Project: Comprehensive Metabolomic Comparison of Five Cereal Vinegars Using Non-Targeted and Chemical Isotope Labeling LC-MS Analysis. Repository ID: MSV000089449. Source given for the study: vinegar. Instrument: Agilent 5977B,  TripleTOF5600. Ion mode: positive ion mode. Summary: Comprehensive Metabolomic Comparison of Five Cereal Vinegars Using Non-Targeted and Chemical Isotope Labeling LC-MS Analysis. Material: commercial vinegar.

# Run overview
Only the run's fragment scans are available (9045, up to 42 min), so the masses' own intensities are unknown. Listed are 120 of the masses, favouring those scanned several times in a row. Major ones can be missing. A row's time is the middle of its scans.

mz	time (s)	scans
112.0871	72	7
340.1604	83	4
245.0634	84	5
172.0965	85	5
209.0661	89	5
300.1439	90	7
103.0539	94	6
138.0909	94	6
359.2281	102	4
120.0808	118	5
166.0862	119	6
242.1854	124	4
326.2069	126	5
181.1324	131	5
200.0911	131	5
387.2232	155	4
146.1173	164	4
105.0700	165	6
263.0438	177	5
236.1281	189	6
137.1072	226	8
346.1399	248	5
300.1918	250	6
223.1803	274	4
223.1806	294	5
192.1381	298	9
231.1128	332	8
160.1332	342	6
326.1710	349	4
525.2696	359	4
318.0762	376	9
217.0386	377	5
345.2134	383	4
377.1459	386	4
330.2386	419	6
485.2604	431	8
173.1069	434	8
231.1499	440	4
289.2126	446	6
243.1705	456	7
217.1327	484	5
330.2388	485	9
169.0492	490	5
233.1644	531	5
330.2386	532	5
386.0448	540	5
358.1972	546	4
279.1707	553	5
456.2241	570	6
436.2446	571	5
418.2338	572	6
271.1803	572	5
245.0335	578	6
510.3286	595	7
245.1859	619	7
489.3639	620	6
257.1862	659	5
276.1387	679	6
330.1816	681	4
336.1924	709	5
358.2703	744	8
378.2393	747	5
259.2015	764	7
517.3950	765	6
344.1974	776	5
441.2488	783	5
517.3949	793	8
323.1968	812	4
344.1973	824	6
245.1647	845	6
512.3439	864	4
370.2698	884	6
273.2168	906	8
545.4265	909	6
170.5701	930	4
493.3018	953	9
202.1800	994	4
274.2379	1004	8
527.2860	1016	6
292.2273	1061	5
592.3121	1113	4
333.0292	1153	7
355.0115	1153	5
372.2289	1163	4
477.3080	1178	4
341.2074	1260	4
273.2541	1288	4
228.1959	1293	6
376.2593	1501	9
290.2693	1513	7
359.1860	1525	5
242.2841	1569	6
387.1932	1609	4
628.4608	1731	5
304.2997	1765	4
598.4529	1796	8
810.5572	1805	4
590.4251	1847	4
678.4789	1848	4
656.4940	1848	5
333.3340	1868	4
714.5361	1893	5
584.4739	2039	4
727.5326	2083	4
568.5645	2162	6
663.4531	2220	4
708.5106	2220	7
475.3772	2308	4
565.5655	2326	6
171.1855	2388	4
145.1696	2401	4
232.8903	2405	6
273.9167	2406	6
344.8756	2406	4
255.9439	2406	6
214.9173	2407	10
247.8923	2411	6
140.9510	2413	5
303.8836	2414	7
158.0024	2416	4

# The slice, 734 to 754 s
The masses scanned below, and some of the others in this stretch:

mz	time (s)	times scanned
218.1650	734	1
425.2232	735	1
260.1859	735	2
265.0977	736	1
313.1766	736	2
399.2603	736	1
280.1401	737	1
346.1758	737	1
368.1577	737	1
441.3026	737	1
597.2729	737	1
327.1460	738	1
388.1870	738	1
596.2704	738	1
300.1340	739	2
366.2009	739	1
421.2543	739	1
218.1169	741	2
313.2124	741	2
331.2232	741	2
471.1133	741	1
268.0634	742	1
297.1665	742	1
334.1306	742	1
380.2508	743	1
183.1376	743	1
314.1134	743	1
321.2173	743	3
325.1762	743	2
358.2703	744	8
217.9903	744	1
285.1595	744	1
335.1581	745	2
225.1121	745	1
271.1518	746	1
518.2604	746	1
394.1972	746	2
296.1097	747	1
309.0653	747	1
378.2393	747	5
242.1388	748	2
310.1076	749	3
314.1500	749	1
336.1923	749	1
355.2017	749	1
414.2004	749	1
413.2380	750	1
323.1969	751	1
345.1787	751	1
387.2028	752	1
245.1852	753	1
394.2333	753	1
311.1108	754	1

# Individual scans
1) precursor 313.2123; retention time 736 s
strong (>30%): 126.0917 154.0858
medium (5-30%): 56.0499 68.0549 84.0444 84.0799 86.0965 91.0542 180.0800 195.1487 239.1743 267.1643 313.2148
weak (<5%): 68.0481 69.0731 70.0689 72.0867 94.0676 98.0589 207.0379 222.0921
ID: Likely formula C16H28N2O4 ([M+H]+, ion C16H29N2O4+). Confidence 0.82.
Fragment ions: 313.2148 precursor; 239.1743 C13H23N2O2+ (C3H6O2 lost); 195.1487 C11H19N2O+; 154.0858 C8H12NO2+; 126.0917 C7H12NO+; 91.0542 C7H7+; 86.0965 C5H12N+; 84.0799 C5H10N+; 84.0444 C4H6NO+; 56.0499 C3H6N+

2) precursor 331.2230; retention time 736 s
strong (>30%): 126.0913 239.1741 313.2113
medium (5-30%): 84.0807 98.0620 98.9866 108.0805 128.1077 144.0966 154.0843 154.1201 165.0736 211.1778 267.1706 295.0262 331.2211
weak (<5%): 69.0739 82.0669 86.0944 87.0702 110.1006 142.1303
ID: Ion formula probably C16H31N2O5+. This ion alone may not settle the call. Confidence 0.77.
Fragment ions: 331.2211 precursor; 313.2113 C16H29N2O4+ (H2O lost); 267.1706 C14H23N2O3+; 239.1741 C13H23N2O2+ (C3H8O3 lost); 128.1077 C7H14NO+; 126.0913 C7H12NO+; 108.0805 C7H10N+; 84.0807 C5H10N+

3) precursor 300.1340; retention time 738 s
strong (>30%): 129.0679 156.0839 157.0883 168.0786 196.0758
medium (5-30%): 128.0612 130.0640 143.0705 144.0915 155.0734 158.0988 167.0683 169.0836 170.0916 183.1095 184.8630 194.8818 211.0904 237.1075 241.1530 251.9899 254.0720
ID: Ion formula probably C16H18N3O3+. A better scan would help confirm this.

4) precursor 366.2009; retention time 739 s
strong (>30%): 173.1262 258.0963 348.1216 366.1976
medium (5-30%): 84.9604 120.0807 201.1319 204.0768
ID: Ion formula probably C18H28N3O5+. A better scan would help confirm this.

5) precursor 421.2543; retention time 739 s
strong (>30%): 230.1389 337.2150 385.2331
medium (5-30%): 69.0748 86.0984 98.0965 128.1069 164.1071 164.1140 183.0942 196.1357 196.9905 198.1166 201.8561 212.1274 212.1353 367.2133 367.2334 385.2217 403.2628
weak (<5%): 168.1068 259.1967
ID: Neutral losses: 2 H2O to 385.2331. Small ions: 98.0965 C6H12N+. Tentative formulas, best first: C19H37N2O8+ 0.13.

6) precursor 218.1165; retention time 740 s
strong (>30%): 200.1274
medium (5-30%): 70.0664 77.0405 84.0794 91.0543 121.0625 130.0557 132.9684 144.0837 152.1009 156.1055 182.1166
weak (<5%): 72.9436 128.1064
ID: Ion formula probably C13H16NO2+. A better scan would help confirm this. Some main peaks are unassigned, so the spectrum may be mixed.

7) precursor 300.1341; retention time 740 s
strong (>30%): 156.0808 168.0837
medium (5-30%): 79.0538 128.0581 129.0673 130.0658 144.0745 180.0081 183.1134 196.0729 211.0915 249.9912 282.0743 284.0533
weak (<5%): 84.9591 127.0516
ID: Likely formula C16H17N3O3 ([M+H]+, ion C16H18N3O3+).

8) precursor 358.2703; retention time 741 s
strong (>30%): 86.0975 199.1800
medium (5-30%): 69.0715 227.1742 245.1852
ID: Likely formula C18H35N3O4 ([M+H]+, ion C18H36N3O4+). Confidence 0.98.
Ranked candidates for C18H35N3O4 [M+H]+: Leu-leu-leu, CC(C)CC(N)C(=O)NC(CC(C)C)C(=O)NC(CC(C)C)C(=O)O, p=15%; Ile-Ile-Ile, CCC(C)C(N)C(=O)NC(C(=O)NC(C(=O)O)C(C)CC)C(C)CC, p=4%; something else, p=81%
Fragment ions: 245.1852 C12H25N2O3+; 227.1742 C12H23N2O2+; 199.1800 C11H23N2O+; 86.0975 C5H12N+

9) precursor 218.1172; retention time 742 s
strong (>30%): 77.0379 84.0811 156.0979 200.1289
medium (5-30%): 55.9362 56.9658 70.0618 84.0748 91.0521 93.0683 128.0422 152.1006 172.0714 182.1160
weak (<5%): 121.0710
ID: Likely formula C13H15NO2 ([M+H]+, ion C13H16NO2+). Some main peaks are unassigned, so the spectrum may be mixed.

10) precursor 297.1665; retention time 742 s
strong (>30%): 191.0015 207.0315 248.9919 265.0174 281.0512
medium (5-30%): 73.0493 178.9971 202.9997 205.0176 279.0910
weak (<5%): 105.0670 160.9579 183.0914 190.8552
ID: Reads as siloxane background ion. Confidence 0.95.

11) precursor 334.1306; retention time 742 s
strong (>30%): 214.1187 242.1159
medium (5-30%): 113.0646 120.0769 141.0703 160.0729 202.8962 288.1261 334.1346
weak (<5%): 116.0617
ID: Neutral losses: CH2O2 to 288.1261. Small ions: 141.0703 C11H9+.

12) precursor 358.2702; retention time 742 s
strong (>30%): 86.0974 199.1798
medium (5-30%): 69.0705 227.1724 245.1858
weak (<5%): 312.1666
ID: Likely formula C18H35N3O4 ([M+H]+, ion C18H36N3O4+). Confidence 0.98.
Ranked candidates for C18H35N3O4 [M+H]+: Leu-leu-leu, CC(C)CC(N)C(=O)NC(CC(C)C)C(=O)NC(CC(C)C)C(=O)O, p=15%; Ile-Ile-Ile, CCC(C)C(N)C(=O)NC(C(=O)NC(C(=O)O)C(C)CC)C(C)CC, p=4%; something else, p=81%
Fragment ions: 245.1858 C12H25N2O3+; 199.1798 C11H23N2O+; 86.0974 C5H12N+; 69.0705 C5H9+

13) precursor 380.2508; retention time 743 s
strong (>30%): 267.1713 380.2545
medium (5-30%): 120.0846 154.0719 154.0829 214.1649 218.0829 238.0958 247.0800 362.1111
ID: Comes out with scan 8, and together they fit one molecule, C18H35N3O4, as [M+H]+ there and [M+Na]+ here. That would make the ion C18H35N3NaO4+.

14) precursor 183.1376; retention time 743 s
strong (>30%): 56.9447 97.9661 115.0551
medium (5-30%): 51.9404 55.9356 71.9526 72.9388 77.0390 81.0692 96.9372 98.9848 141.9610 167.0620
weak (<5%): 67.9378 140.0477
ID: Ion formula probably C11H19O2+. A better scan would help confirm this. Some main peaks are unassigned, so the spectrum may be mixed.

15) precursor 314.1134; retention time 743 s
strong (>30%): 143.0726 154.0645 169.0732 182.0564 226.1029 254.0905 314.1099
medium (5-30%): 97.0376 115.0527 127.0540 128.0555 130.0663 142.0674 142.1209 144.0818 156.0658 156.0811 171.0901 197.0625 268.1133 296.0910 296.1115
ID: Likely formula C16H15N3O4 ([M+H]+, ion C16H16N3O4+). Confidence 0.84.
Ranked candidates for C16H15N3O4 [M+H]+: O=C(O)CC1NC(=O)C2Cc3c([nH]c4ccccc34)CN2C1=O, p=30%; something else, p=70%
Fragment ions: 182.0564 C7H8N3O3+; 169.0732 C8H11NO3+•; 156.0811 C11H10N+; 156.0658 C7H10NO3+; 154.0645 C11H8N+; 144.0818 C10H10N+; 143.0726 C10H9N+•; 130.0663 C9H8N+; 127.0540 C10H7+

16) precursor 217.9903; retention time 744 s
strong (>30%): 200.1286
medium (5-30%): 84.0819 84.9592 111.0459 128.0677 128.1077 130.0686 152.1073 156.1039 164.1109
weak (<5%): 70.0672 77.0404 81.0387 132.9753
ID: Not annotated.

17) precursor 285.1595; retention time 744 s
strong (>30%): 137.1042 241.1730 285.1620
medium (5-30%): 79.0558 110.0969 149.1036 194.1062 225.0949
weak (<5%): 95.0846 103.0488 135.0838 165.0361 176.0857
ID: The ion is C17H21N2O2+. A better scan would help confirm this.

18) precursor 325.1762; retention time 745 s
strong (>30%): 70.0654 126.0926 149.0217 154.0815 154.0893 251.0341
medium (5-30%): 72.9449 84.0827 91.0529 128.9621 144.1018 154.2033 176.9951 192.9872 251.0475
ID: Small ions: 126.0926 C7H12NO+, 70.0654 C4H8N+. Possible markers: 70.0654 (proline immonium).

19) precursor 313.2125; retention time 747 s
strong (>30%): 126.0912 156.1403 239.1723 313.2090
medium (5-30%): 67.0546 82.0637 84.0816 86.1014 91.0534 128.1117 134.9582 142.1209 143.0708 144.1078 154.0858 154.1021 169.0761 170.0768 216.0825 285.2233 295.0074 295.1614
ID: Small ions: 84.0816 C5H10N+, 67.0546 C5H7+. Possible markers: 84.0816 (lysine or pipecolate immonium).

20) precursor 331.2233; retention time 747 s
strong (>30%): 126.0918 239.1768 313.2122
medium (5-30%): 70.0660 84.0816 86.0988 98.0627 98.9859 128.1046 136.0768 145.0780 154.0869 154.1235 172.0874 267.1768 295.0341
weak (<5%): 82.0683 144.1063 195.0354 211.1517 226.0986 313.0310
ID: Neutral losses: H2O to 313.2122. Tentative formulas, best first: C16H31N2O5+ 0.58. The first would be C16H30N2O5 as [M+H]+. Assuming C16H31N2O5+: assigned ions: 313.2122 C16H29N2O4+, 239.1768 C13H23N2O2+, 154.1235 C9H16NO+, 154.0869 C8H12NO2+, 136.0768 C8H10NO+, 126.0918 C7H12NO+, 84.0816 C5H10N+, 70.0660 C4H8N+.

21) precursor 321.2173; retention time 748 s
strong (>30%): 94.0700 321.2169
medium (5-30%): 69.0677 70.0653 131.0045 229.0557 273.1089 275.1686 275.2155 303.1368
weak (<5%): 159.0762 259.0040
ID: Small ions: 159.0762 C6H11N2O3+, 70.0653 C4H8N+. Possible markers: 70.0653 (proline immonium).

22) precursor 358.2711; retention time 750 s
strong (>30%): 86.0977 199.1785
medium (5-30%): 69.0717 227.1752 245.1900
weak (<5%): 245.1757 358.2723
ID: Likely formula C18H35N3O4 ([M+H]+, ion C18H36N3O4+). Confidence 0.98.
Ranked candidates for C18H35N3O4 [M+H]+: Leu-leu-leu, CC(C)CC(N)C(=O)NC(CC(C)C)C(=O)NC(CC(C)C)C(=O)O, p=15%; Ile-Ile-Ile, CCC(C)C(N)C(=O)NC(C(=O)NC(C(=O)O)C(C)CC)C(C)CC, p=4%; something else, p=81%
Fragment ions: 358.2723 precursor; 245.1900 C17H25O+; 227.1752 C12H23N2O2+; 86.0977 C5H12N+

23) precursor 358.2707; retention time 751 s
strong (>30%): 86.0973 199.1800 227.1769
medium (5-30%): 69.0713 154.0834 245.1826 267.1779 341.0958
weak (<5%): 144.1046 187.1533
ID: Likely formula C18H35N3O4 ([M+H]+, ion C18H36N3O4+). Confidence 0.96.
Ranked candidates for C18H35N3O4 [M+H]+: Leu-leu-leu, CC(C)CC(N)C(=O)NC(CC(C)C)C(=O)NC(CC(C)C)C(=O)O, p=15%; Ile-Ile-Ile, CCC(C)C(N)C(=O)NC(C(=O)NC(C(=O)O)C(C)CC)C(C)CC, p=4%; something else, p=81%
Fragment ions: 227.1769 C12H23N2O2+; 199.1800 C11H23N2O+; 154.0834 C3H12N3O4+; 86.0973 C5H12N+

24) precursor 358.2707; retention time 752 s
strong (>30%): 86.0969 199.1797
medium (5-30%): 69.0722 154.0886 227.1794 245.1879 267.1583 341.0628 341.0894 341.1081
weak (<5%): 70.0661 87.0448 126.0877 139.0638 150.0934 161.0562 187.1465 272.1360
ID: Likely formula C18H35N3O4 ([M+H]+, ion C18H36N3O4+). Confidence 0.94.
Ranked candidates for C18H35N3O4 [M+H]+: Leu-leu-leu, CC(C)CC(N)C(=O)NC(CC(C)C)C(=O)NC(CC(C)C)C(=O)O, p=15%; Ile-Ile-Ile, CCC(C)C(N)C(=O)NC(C(=O)NC(C(=O)O)C(C)CC)C(C)CC, p=4%; something else, p=81%
Fragment ions: 245.1879 C12H25N2O3+; 227.1794 C17H23+; 199.1797 C11H23N2O+; 86.0969 C5H12N+; 70.0661 C4H8N+

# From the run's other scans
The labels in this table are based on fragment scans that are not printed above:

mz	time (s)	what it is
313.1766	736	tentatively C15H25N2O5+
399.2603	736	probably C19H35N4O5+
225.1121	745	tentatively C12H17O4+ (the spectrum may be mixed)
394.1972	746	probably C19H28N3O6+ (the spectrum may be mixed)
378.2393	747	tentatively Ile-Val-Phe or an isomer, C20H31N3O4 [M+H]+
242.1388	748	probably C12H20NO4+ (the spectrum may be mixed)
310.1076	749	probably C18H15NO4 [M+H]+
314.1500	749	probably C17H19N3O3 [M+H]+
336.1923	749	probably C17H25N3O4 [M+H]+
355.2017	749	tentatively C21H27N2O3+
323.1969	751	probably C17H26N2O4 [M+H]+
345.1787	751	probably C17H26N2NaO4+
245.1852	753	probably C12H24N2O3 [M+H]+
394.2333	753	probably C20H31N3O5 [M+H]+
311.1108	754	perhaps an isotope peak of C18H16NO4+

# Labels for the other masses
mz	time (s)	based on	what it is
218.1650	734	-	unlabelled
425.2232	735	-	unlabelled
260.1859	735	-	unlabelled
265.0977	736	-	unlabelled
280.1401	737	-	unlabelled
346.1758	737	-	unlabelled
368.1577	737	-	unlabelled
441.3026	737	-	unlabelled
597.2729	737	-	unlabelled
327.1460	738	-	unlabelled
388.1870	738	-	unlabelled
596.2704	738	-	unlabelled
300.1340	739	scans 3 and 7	probably C16H17N3O3 [M+H]+
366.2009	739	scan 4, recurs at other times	tentatively C18H28N3O5+ (perhaps background, or a peak's tail)
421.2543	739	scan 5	unlabelled
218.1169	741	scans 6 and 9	probably C13H15NO2 [M+H]+ (the spectrum may be mixed)
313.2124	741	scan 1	probably C16H28N2O4 [M+H]+
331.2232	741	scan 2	tentatively C16H31N2O5+
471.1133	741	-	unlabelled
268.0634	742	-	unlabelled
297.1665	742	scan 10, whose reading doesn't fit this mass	unlabelled
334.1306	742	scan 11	unlabelled
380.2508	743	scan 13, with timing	probably [M+Na]+ of the molecule that gives 358.2703 (C18H35N3O4)
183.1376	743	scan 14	tentatively C11H19O2+ (the spectrum may be mixed)
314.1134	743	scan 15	probably C16H15N3O4 [M+H]+
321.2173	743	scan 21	unlabelled
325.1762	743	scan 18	unlabelled
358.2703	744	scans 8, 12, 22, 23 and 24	probably C18H35N3O4 [M+H]+
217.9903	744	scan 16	unlabelled
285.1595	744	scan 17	probably C17H21N2O2+
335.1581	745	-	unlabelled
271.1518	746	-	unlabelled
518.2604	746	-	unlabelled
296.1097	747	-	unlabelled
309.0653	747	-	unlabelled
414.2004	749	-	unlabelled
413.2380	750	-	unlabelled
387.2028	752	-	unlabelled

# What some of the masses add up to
- At 744 s, 2 masses probably come from one molecule, C18H35N3O4: 358.2703 [M+H]+ and 380.2508 [M+Na]+.